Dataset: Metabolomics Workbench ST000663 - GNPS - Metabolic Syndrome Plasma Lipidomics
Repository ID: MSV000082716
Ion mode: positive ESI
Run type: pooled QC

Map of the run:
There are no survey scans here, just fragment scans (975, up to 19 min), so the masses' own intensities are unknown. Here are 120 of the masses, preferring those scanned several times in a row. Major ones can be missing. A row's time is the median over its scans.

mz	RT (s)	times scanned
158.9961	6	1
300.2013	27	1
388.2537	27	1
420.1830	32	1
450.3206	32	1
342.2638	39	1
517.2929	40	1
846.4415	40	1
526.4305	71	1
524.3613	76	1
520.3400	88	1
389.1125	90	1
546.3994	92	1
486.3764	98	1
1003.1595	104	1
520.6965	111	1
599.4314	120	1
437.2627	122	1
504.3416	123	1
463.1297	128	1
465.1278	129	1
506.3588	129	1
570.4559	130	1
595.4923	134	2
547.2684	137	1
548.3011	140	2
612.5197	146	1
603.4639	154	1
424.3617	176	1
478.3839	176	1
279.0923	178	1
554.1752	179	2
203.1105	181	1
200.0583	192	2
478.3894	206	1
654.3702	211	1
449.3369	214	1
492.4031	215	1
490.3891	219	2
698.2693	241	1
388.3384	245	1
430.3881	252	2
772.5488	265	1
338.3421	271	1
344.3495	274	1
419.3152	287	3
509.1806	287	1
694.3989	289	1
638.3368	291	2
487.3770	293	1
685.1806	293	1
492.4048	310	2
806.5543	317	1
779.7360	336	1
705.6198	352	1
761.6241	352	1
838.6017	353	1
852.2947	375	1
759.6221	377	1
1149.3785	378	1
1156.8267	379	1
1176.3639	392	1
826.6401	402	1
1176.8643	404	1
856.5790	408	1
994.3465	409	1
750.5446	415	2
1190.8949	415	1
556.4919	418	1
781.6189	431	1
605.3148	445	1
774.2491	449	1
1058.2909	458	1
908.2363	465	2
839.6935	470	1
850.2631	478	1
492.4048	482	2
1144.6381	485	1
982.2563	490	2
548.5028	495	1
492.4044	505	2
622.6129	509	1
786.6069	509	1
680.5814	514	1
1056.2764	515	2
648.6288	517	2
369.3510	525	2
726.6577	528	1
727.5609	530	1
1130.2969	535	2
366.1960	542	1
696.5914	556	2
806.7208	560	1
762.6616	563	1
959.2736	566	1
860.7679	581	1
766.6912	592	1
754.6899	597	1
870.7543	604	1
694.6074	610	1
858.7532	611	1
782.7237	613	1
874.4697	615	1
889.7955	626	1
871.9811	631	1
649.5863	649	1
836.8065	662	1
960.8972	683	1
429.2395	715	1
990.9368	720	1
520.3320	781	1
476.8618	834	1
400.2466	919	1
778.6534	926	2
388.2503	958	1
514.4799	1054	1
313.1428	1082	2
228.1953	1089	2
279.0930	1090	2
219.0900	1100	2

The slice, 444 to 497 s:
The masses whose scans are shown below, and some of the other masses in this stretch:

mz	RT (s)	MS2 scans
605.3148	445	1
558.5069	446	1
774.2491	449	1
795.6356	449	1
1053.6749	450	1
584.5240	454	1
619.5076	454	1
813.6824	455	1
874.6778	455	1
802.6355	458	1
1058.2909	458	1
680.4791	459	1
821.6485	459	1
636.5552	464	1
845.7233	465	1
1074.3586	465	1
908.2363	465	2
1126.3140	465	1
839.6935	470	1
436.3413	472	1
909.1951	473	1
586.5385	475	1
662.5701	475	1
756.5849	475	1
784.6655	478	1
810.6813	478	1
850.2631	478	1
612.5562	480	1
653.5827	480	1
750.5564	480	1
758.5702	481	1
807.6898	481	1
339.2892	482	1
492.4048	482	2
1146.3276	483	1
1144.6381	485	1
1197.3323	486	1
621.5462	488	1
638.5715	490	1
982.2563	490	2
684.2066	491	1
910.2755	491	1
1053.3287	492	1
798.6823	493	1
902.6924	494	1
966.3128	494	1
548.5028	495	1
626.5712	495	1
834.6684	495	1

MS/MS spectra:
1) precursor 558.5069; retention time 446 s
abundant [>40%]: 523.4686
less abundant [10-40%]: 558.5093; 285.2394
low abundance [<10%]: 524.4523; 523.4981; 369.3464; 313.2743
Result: Ion formula C33H68NO5+; adduct and structure open. A better scan would help confirm this.

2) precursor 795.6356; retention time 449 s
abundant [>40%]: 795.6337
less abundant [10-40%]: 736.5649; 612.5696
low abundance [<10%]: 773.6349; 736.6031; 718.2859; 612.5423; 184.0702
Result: Likely formula C44H89N2O6P ([M+Na]+, ion C44H89N2NaO6P+). Confidence 0.95.
Peak assignments: m/z 736.5649 C41H80NNaO6P+ (loss of C3H9N); m/z 795.6337 C44H89N2NaO6P+ (precursor)

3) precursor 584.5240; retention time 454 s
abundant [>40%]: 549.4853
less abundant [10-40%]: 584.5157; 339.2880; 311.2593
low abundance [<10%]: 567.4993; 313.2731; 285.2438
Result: Likely formula C35H66O5 ([M+NH4]+, ion C35H70NO5+). Confidence 1.00. Likely class: Glycerolipids.
Peak assignments: m/z 285.2438 C17H33O3+; m/z 311.2593 C19H35O3+; m/z 313.2731 C19H37O3+; m/z 339.2880 C21H39O3+; m/z 549.4853 C35H65O4+ (loss of H2O + NH3); m/z 567.4993 C35H67O5+ (loss of NH3)

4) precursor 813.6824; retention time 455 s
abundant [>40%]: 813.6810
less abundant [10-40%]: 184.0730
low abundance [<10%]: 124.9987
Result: Likely formula C47H93N2O6P ([M+H]+, ion C47H94N2O6P+). Confidence 0.86.
Peak assignments: m/z 184.0730 C5H15NO4P+; m/z 813.6810 C47H94N2O6P+ (precursor)

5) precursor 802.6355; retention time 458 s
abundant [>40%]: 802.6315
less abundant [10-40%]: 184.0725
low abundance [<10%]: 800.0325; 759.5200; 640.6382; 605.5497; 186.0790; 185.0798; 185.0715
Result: phosphatidylcholine; PC 37:1; C45H88NO8P; [M+H]+.
Peak assignments: m/z 184.0725 C5H15NO4P+; m/z 185.0798 C9H13O4+; m/z 605.5497 C39H73O4+; m/z 640.6382 C44H82NO+; m/z 802.6315 C45H89NO8P+ (precursor)

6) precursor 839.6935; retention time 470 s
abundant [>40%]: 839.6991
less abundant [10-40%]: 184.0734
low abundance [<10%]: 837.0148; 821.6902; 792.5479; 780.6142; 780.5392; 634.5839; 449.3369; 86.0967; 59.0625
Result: Best ion formula, uncertain: C49H96N2O6P+. A better scan would help confirm this.

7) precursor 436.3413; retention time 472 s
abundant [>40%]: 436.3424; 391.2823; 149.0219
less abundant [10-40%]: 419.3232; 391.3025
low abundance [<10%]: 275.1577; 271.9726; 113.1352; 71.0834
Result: Ion formula C26H46NO4+; adduct and structure open. A better scan would help confirm this.

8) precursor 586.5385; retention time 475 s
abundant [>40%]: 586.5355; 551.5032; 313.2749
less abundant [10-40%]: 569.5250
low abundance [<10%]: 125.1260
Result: Likely formula C35H68O5 ([M+NH4]+, ion C35H72NO5+). Confidence 0.99.
Peak assignments: m/z 313.2749 C19H37O3+; m/z 551.5032 C35H67O4+ (loss of H2O + NH3); m/z 586.5355 C35H72NO5+ (precursor)

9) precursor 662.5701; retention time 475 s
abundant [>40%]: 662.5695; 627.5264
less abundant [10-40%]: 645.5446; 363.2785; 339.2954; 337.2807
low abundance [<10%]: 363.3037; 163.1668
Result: Ion formula C41H76NO5+; adduct and structure open.

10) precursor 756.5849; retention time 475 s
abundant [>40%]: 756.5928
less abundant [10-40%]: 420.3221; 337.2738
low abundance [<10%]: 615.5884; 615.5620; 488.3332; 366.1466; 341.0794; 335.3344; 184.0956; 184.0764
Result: Likely formula C43H82NO7P ([M+H]+, ion C43H83NO7P+). Confidence 0.96. Likely class: Glycerophospholipids.
Peak assignments: m/z 337.2738 C21H37O3+; m/z 420.3221 C22H47NO4P+; m/z 756.5928 C43H83NO7P+ (precursor)

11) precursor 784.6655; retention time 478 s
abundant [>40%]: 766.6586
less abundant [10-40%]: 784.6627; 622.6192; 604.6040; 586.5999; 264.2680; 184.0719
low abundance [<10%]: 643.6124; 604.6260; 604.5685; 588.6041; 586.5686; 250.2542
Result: Likely formula C46H89NO8 ([M+H]+, ion C46H90NO8+). Confidence 0.99.
Peak assignments: m/z 264.2680 C18H34N+; m/z 604.6040 C40H78NO2+; m/z 766.6586 C46H88NO7+ (loss of H2O); m/z 784.6627 C46H90NO8+ (precursor)

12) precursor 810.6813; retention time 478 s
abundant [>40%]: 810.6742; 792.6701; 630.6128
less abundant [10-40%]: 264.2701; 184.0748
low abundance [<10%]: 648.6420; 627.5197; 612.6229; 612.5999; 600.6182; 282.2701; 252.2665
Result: C48H91NO8, [M+H]+: HexCer 18:1;O2/24:1 or an isomer (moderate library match).
Peak assignments: m/z 264.2701 C18H34N+; m/z 630.6128 C46H78+•; m/z 792.6701 C48H90NO7+ (loss of H2O); m/z 810.6742 C48H92NO8+ (precursor)

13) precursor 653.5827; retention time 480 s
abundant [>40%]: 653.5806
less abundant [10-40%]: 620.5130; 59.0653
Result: Ion formula C39H77N2O5+; adduct and structure open. This ion alone may not settle the call.

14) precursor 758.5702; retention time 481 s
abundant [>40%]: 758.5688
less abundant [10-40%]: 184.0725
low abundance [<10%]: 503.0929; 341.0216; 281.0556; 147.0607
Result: Fragments are those of a phosphatidylcholine. Mass fits PC 34:2, C42H80NO8P, as [M+H]+. Only the total of carbons and double bonds is known.
Peak assignments: m/z 184.0725 C5H15NO4P+; m/z 758.5688 C42H81NO8P+ (precursor)

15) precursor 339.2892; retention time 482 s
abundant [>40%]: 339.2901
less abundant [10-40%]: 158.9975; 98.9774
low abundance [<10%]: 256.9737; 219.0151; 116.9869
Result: Ion formula C21H39O3+; adduct and structure open. May be an in-source fragment.

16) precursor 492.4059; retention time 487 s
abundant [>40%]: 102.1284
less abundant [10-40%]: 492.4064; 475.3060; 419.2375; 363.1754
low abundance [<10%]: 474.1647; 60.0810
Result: Fragments with one fitting formula: 102.1284 C6H16N+. Formula candidates: C30H54NO4+, score 0.29. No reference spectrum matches.

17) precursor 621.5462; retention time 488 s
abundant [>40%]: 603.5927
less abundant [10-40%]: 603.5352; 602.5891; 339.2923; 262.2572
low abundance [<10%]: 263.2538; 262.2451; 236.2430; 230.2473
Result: Best ion formula, uncertain: C39H73O5+. Much of the strong signal is not assigned to this ion.

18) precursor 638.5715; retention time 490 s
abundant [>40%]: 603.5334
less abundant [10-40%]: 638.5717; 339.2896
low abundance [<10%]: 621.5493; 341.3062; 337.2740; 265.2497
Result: Likely formula C39H72O5 ([M+NH4]+, ion C39H76NO5+). Confidence 0.98.
Peak assignments: m/z 337.2740 C21H37O3+; m/z 339.2896 C21H39O3+; m/z 341.3062 C21H41O3+; m/z 603.5334 C39H71O4+ (loss of H2O + NH3); m/z 638.5717 C39H76NO5+ (precursor)

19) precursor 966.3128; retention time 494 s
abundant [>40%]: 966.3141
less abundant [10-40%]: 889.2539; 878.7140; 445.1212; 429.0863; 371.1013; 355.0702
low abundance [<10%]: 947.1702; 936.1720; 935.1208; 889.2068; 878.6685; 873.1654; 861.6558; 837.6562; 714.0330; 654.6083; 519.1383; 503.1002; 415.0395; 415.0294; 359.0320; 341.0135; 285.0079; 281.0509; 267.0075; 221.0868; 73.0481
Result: Reads as siloxane background ion. A better scan would help confirm this. Confidence 0.93.

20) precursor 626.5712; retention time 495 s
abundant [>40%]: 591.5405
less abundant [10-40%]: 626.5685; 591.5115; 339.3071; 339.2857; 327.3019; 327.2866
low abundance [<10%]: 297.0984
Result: Ion formula C38H76NO5+; adduct and structure open. A better scan would help confirm this.

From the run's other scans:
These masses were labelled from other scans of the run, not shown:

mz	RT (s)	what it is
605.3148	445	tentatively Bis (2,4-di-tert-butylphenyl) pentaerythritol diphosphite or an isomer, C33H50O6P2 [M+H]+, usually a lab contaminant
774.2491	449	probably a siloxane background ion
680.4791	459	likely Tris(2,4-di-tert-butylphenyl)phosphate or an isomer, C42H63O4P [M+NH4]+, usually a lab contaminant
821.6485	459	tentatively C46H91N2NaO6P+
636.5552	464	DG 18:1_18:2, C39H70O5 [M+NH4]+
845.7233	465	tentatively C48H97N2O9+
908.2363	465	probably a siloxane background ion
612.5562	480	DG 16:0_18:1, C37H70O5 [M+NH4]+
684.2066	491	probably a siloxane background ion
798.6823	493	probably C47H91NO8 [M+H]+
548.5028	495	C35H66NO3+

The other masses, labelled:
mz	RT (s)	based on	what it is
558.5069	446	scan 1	probably C33H68NO5+
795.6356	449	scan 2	probably C44H89N2O6P [M+Na]+
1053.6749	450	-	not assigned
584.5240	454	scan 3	probably C35H66O5 [M+NH4]+
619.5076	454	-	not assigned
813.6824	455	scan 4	probably C47H93N2O6P [M+H]+
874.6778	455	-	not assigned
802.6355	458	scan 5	PC 37:1, C45H88NO8P [M+H]+
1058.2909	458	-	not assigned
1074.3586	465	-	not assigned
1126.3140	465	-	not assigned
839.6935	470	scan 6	tentatively C49H96N2O6P+
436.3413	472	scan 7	probably C26H46NO4+
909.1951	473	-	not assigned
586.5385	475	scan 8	probably C35H68O5 [M+NH4]+
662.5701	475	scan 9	probably C41H76NO5+
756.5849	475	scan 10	probably C43H82NO7P [M+H]+
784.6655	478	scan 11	probably C46H89NO8 [M+H]+
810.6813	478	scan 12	tentatively HexCer 18:1;O2/24:1 or an isomer, C48H91NO8 [M+H]+
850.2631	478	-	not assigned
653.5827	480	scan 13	probably C39H77N2O5+
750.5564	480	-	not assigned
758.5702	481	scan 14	PC 34:2, C42H80NO8P [M+H]+
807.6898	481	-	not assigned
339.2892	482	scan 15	probably C21H39O3+
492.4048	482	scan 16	not assigned
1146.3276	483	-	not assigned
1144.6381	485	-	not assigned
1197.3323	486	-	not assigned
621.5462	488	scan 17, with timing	probably [M+H]+ of the molecule that gives 638.5715 (C39H72O5)
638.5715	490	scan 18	probably C39H72O5 [M+NH4]+
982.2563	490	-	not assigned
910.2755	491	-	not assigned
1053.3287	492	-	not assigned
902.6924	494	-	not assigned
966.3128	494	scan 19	probably a siloxane background ion
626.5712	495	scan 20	probably C38H76NO5+
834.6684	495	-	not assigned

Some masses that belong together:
- At 490 s, 2 masses probably come from one molecule, C39H72O5: 638.5715 [M+NH4]+ and 621.5462 [M+H]+.